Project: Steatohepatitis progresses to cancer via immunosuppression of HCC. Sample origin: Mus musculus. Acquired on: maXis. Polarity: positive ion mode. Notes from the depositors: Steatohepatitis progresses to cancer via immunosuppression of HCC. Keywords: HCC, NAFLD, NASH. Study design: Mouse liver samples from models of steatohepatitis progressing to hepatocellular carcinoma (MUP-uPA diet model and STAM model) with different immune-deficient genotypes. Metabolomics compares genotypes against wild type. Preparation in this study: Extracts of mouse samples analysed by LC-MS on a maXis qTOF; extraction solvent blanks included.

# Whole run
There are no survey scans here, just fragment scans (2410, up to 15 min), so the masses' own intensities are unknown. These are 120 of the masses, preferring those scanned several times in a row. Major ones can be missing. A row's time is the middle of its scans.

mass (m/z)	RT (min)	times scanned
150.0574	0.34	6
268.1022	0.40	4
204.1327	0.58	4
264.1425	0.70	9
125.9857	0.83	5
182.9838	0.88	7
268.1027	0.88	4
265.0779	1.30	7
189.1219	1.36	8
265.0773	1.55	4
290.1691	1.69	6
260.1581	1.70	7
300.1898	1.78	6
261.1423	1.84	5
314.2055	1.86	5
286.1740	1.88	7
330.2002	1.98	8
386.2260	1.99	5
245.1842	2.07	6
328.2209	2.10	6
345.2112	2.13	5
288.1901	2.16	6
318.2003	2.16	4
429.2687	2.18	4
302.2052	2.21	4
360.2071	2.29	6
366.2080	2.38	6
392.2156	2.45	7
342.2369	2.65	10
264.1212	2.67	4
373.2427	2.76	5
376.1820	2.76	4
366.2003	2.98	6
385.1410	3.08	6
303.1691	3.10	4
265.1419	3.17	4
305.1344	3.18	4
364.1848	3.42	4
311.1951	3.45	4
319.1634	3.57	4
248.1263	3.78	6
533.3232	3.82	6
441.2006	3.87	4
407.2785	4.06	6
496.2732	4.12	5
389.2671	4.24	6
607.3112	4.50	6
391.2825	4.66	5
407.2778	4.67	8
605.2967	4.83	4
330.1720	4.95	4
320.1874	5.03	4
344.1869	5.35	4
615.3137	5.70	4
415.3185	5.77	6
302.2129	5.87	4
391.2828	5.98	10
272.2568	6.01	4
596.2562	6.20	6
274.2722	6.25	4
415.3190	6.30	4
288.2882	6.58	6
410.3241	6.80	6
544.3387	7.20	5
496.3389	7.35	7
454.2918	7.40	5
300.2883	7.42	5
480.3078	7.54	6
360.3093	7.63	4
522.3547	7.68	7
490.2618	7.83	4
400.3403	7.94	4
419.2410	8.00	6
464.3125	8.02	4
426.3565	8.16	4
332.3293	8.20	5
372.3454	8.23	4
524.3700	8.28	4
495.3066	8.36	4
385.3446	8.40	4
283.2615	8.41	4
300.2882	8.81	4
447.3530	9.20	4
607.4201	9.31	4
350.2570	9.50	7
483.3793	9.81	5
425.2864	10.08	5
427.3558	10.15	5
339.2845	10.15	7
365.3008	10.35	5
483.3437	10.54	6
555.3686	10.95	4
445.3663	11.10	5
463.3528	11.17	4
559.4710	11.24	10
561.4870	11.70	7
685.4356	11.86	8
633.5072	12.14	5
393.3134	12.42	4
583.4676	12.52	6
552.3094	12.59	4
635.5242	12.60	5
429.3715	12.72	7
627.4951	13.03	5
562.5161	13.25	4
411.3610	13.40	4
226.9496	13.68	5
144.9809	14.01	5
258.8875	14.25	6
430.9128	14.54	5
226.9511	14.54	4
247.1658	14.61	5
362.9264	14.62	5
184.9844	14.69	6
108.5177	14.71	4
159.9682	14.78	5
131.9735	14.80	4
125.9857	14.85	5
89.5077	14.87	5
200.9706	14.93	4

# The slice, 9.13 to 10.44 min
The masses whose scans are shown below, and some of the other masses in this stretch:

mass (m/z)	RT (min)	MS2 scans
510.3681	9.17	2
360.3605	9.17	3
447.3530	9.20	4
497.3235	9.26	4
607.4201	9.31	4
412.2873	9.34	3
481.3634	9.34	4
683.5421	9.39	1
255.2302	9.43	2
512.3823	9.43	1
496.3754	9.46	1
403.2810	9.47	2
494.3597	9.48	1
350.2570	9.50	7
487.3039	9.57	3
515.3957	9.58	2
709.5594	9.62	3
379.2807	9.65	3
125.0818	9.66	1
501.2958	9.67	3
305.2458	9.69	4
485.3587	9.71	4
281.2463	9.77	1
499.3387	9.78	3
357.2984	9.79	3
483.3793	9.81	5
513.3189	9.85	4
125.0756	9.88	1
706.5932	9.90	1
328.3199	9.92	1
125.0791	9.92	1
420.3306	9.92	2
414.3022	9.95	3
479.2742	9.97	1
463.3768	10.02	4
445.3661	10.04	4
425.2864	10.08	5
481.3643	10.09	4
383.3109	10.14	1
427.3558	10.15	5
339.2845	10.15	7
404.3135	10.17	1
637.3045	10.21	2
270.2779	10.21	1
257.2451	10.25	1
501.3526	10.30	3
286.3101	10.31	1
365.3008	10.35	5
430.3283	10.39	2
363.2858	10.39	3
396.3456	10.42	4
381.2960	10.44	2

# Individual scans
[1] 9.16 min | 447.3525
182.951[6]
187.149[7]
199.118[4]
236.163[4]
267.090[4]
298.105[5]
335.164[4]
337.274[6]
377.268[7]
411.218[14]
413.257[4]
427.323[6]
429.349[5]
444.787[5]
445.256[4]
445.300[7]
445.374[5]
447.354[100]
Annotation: Unassigned.

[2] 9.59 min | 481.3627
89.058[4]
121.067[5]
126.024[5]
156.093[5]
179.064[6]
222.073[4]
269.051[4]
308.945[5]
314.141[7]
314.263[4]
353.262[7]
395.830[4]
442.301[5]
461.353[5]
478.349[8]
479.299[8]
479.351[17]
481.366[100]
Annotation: Neutral losses: HF to 461.353. Fragments with one fitting formula: 89.058 C4H9O2+.

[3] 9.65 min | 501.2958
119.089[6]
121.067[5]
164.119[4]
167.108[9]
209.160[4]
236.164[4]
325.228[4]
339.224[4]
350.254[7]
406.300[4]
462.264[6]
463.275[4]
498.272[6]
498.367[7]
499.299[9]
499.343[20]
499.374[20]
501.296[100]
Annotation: No annotation.

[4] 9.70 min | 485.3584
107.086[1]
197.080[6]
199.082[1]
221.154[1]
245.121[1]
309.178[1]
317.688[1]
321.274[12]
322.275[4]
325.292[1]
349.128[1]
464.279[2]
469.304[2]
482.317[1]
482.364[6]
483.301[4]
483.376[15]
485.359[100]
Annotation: Fragments with one fitting formula: 107.086 C8H11+.

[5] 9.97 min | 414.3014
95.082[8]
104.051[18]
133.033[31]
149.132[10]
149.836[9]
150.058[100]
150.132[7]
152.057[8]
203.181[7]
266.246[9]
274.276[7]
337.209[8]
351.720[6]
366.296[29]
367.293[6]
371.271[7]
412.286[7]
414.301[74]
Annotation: Likely the lipid FA 18:1 amide of methionine (C23H43NO3S, [M+H]+). Confidence 0.75.
Fragment ions: 104.051: C4H10NS+; 149.132: C11H17+; 150.058: C5H12NO2S+; 203.181: C12H27S+; 266.246: C17H32NO+; 366.296: C22H40NO3+; 414.301: C23H44NO3S+ (precursor)

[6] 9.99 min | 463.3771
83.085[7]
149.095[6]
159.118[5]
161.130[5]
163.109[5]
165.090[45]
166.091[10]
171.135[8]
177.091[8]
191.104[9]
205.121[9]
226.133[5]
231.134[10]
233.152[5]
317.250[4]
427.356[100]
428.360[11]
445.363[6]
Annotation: Tentatively Cc1c(C)c2c(c(C)c1O)CCC(C)(CCCC(C)CCCC(C)(O)CCCC(C)(C)O)O2 or a related isomer (C29H50O4, [M+H]+). Confidence 0.51.
Possible structures for C29H50O4 [M+H]+ (probability): Cc1c(C)c2c(c(C)c1O)CCC(C)(CCCC(C)CCCC(C)(O)CCCC(C)(C)O)O2, p=37%; CC1=C(C)C(=O)C(CCC(C)(O)CCCC(C)CCCC(C)CCCC(C)(C)O)=C(C)C1=O, p=10%; Cc1c(C)c2c(c(C)c1O)CCC(C)(CCCC(C)CC(O)CC(C)CCCC(C)(C)O)O2, p=9%; Cc1c(C)c2c(c(C)c1O)CC(O)C(C)(CCCC(C)CCCC(C)CCCC(C)CO)O2 (in silico), p=4%; something else, p=40%
Fragment ions: 83.085: C6H11+; 149.095: C10H13O+; 161.130: C12H17+; 163.109: C11H15O+; 165.090: C10H13O2+; 171.135: C10H19O2+; 177.091: C11H13O2+; 191.104: C12H15O2+; 205.121: C13H17O2+; 233.152: C15H21O2+; 427.356: C29H47O2+; 445.363: C29H49O3+

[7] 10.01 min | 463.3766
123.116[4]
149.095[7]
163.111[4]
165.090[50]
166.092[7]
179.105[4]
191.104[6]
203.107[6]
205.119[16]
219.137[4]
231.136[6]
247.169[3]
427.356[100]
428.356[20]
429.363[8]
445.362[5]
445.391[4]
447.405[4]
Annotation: Tentatively Cc1c(C)c2c(c(C)c1O)CCC(C)(CCCC(C)CCCC(C)(O)CCCC(C)(C)O)O2 or a related isomer (C29H50O4, [M+H]+). Confidence 0.51. Likely class: Prenol lipids.
Possible structures for C29H50O4 [M+H]+ (probability): Cc1c(C)c2c(c(C)c1O)CCC(C)(CCCC(C)CCCC(C)(O)CCCC(C)(C)O)O2, p=37%; CC1=C(C)C(=O)C(CCC(C)(O)CCCC(C)CCCC(C)CCCC(C)(C)O)=C(C)C1=O, p=10%; Cc1c(C)c2c(c(C)c1O)CCC(C)(CCCC(C)CC(O)CC(C)CCCC(C)(C)O)O2, p=9%; Cc1c(C)c2c(c(C)c1O)CC(O)C(C)(CCCC(C)CCCC(C)CCCC(C)CO)O2 (in silico), p=4%; something else, p=40%
Fragment ions: 149.095: C10H13O+; 165.090: C10H13O2+; 179.105: C11H15O2+; 191.104: C12H15O2+; 203.107: C13H15O2+; 205.119: C13H17O2+; 231.136: C15H19O2+; 427.356: C29H47O2+; 445.362: C29H49O3+

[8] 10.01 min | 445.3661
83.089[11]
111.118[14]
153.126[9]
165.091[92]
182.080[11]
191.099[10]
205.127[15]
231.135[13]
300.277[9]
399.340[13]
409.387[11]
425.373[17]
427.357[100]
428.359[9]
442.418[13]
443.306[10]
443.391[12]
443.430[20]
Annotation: Elutes with scan 6, and the two masses fit one molecule, C29H50O4, as [M+H]+ there and [M+H-H2O]+ here. That would make the ion C29H49O3+.
Fragment ions: 153.126: C10H17O+; 165.091: C10H13O2+; 231.135: C15H19O2+; 427.357: C29H47O2+

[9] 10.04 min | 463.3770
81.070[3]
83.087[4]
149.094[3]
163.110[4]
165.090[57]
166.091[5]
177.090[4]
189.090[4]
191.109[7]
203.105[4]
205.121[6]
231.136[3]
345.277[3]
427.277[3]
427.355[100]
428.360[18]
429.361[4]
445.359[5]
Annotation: Tentatively Cc1c(C)c2c(c(C)c1O)CCC(C)(CCCC(C)CCCC(C)(O)CCCC(C)(C)O)O2 or a related isomer (C29H50O4, [M+H]+). Confidence 0.51.
Possible structures for C29H50O4 [M+H]+ (probability): Cc1c(C)c2c(c(C)c1O)CCC(C)(CCCC(C)CCCC(C)(O)CCCC(C)(C)O)O2, p=37%; CC1=C(C)C(=O)C(CCC(C)(O)CCCC(C)CCCC(C)CCCC(C)(C)O)=C(C)C1=O, p=10%; Cc1c(C)c2c(c(C)c1O)CCC(C)(CCCC(C)CC(O)CC(C)CCCC(C)(C)O)O2, p=9%; Cc1c(C)c2c(c(C)c1O)CC(O)C(C)(CCCC(C)CCCC(C)CCCC(C)CO)O2 (in silico), p=4%; something else, p=40%
Fragment ions: 165.090: C10H13O2+; 203.105: C13H15O2+; 205.121: C13H17O2+; 427.355: C29H47O2+

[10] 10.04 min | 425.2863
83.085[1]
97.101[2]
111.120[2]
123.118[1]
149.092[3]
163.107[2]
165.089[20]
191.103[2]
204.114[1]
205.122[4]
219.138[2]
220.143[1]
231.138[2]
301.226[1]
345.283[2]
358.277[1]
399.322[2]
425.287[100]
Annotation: Fragments with one fitting formula: 97.101 C7H13+, 83.085 C6H11+.

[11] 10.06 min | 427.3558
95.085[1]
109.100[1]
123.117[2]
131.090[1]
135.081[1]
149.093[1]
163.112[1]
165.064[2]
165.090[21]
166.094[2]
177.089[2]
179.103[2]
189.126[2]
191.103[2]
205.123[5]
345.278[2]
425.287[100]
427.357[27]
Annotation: Tentative composition C29H47O2+. Much of the strong signal is not assigned to this ion.

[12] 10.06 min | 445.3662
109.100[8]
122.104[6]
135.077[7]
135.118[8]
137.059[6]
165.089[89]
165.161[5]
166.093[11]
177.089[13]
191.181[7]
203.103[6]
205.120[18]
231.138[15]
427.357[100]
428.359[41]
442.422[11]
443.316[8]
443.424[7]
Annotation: Elutes with scan 6, and the two masses fit one molecule, C29H50O4, as [M+H]+ there and [M+H-H2O]+ here. The ion is then C29H49O3+.
Possible structures for C29H48O3 [M+H]+ (probability): Cc1c(C)c2c(c(C)c1O)CC(=O)C(C)(CCCC(C)CCCC(C)CCCC(C)C)O2, p=4%; Cc1c(C)c2c(c(C)c1O)CCC(C)(CCCC(C)CCCC(C)CCCC(C)C=O)O2 (in silico), p=3%; Cc1c(C)c2c(c(C)c1O)CCC(C)(CCCC(C)CCCC(C)CCCC1(C)CO1)O2 (in silico), p=3%; something else, p=90%
Fragment ions: 109.100: C8H13+; 135.118: C10H15+; 137.059: C8H9O2+; 165.089: C10H13O2+; 177.089: C11H13O2+; 205.120: C13H17O2+; 231.138: C15H19O2+; 427.357: C29H47O2+

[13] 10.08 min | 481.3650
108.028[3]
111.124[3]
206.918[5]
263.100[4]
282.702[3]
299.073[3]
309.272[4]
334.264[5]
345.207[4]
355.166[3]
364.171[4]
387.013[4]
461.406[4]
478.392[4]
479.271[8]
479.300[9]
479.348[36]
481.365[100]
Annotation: Tentative composition C32H49O3+. Another ion of the same compound would help confirm this.

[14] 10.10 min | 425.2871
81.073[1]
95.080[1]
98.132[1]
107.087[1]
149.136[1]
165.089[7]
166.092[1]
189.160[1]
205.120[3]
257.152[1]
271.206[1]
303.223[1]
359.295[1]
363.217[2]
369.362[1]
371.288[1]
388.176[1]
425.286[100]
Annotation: Tentative composition C22H42NaO6+. Another ion of the same compound would help confirm this.

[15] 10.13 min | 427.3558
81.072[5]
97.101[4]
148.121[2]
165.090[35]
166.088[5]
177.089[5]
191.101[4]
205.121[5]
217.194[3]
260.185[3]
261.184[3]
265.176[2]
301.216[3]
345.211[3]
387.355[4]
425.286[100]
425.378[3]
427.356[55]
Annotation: The ion is C29H47O2+. A better scan would help confirm this.

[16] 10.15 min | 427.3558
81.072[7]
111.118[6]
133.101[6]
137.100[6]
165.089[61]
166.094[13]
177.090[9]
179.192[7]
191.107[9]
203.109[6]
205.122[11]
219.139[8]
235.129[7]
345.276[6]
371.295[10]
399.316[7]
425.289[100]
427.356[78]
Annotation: Tentative composition C29H47O2+.

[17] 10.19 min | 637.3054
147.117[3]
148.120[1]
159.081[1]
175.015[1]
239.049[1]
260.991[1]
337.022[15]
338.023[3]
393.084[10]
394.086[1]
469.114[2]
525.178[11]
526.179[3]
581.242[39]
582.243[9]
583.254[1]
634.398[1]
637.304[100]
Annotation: Tentative composition C23H46N6NaO13+. A better scan would help confirm this. Confidence 0.70.
Possible structures for C23H46N6O13 [M+Na]+ (probability): Neomycin, NCC1OC(OC2C(CO)OC(OC3C(O)C(N)CC(N)C3OC3OC(CN)C(O)C(O)C3N)C2O)C(N)C(O)C1O, p=16%; something else, p=84%
Fragment ions: 147.117: C11H15+; 469.114: C11H22N6NaO13+; 525.178: C15H30N6NaO13+; 637.304: C23H46N6NaO13+ (precursor)

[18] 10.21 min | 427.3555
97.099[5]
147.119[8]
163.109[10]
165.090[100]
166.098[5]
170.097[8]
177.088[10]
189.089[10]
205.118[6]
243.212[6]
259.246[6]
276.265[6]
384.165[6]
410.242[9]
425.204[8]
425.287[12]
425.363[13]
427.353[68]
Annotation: Tentative composition C29H47O2+. Confidence 0.58.
Possible structures for C29H46O2 [M+H]+ (probability): CC(C)=CCCC(C)=CCCC(C)CCCC1(C)CCc2c(C)c(O)c(C)c(C)c2O1, p=31%; Cc1c(C)c2c(c(C)c1O)CCC(C)(CCCC(C)CC=CC(C)C=CCC(C)C)O2, p=4%; C=CC(C(C)CCC=C(C)CCCC(C)C)C1(C)CCc2c(C)c(O)c(C)c(C)c2O1, p=3%; something else, p=62%
Fragment ions: 97.099: C7H13+; 163.109: C11H15O+; 165.090: C10H13O2+; 177.088: C11H13O2+; 189.089: C12H13O2+; 427.353: C29H47O2+ (precursor)

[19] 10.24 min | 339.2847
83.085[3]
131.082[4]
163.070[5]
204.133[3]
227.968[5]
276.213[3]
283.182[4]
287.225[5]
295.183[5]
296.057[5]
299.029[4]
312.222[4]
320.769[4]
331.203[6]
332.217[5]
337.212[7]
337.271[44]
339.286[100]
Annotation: Tentative composition C19H40NaO3+. Another ion of the same compound would help confirm this.

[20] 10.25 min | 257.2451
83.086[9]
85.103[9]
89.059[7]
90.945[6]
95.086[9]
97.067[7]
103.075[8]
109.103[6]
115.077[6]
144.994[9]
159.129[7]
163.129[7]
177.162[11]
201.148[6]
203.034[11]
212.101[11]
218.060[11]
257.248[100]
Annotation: The ion is C16H33O2+. A better scan would help confirm this.

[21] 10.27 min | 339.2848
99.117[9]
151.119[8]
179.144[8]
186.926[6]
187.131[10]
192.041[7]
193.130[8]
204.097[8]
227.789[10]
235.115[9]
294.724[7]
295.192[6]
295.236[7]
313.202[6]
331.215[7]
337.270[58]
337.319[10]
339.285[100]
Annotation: Tentative composition C19H40NaO3+. Another ion of the same compound would help confirm this.

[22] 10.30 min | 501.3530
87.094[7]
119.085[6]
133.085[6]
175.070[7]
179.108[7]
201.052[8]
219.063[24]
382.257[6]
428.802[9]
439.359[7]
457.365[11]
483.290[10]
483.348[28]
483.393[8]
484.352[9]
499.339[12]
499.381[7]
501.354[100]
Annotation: Tentative composition C31H49O5+. A better scan would help confirm this.

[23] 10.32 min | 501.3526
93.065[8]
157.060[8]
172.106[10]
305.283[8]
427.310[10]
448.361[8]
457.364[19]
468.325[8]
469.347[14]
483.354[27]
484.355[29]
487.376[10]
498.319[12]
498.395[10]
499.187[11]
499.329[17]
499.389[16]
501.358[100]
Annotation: Tentative composition C31H49O5+. A better scan would help confirm this.

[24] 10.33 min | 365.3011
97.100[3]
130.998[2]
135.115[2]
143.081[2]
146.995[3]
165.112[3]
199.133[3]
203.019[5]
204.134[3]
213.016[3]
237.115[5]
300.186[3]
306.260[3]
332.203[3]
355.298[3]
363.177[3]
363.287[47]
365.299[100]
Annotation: Tentative composition C21H42NaO3+. A better scan would help confirm this.

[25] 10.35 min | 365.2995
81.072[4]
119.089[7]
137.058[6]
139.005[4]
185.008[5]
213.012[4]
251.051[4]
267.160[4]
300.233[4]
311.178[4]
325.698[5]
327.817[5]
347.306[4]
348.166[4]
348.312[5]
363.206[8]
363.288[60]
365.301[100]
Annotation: Tentative composition C21H42NaO3+. A better scan would help confirm this.

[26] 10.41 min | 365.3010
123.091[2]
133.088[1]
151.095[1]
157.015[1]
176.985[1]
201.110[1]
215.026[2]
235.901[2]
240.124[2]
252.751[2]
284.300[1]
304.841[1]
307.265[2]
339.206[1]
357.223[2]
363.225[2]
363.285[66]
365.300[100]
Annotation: The ion is C21H42NaO3+. Another ion of the same compound would help confirm this.

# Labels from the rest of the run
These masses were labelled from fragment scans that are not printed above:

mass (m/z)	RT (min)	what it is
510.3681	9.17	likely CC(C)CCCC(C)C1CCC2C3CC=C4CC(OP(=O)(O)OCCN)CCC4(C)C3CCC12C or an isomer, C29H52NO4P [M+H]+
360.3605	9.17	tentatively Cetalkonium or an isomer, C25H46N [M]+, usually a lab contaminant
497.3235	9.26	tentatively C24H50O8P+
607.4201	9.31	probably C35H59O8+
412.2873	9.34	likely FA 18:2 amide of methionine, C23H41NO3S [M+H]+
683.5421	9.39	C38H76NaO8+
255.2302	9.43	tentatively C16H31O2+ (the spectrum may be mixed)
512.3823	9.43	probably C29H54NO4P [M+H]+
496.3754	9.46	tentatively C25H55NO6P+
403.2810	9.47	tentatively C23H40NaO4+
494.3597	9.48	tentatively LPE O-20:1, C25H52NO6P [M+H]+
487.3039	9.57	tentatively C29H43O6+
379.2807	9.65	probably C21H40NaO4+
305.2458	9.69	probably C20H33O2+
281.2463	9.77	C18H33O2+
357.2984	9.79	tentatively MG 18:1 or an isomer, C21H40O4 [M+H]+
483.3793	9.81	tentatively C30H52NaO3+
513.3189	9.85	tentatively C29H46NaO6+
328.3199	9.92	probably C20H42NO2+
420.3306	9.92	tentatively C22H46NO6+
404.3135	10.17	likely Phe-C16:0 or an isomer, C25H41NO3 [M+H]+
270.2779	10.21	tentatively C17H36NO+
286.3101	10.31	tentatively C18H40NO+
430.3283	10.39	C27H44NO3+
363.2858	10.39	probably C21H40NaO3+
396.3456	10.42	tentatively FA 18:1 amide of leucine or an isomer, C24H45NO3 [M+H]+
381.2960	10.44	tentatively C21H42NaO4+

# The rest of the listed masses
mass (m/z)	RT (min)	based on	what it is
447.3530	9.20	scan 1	unlabelled
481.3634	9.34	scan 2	unlabelled
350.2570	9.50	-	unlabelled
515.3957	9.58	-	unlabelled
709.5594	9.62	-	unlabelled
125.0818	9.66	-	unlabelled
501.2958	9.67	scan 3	unlabelled
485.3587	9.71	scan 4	unlabelled
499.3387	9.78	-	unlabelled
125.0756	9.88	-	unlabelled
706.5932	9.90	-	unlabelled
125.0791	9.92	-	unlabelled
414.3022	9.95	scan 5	likely FA 18:1 amide of methionine, C23H43NO3S [M+H]+
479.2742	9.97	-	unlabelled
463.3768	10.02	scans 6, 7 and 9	tentatively Cc1c(C)c2c(c(C)c1O)CCC(C)(CCCC(C)CCCC(C)(O)CCCC(C)(C)O)O2 or an isomer, C29H50O4 [M+H]+
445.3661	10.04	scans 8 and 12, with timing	probably [M+H-H2O]+ of the molecule that gives 463.3768 (C29H50O4)
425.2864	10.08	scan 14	tentatively C22H42NaO6+
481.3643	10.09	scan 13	tentatively C32H49O3+
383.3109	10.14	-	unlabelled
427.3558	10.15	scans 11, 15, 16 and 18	tentatively C29H47O2+ (the spectrum may be mixed)
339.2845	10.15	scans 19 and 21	tentatively C19H40NaO3+
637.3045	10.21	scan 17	tentatively C23H46N6NaO13+
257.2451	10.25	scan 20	probably C16H33O2+
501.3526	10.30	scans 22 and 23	tentatively C31H49O5+
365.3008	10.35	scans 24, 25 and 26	tentatively C21H42NaO3+

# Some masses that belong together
- At 10.02 min, 2 masses probably come from one molecule, tentatively Cc1c(C)c2c(c(C)c1O)CCC(C)(CCCC(C)CCCC(C)(O)CCCC(C)(C)O)O2 or an isomer (C29H50O4): 463.3768 [M+H]+ and 445.3661 [M+H-H2O]+.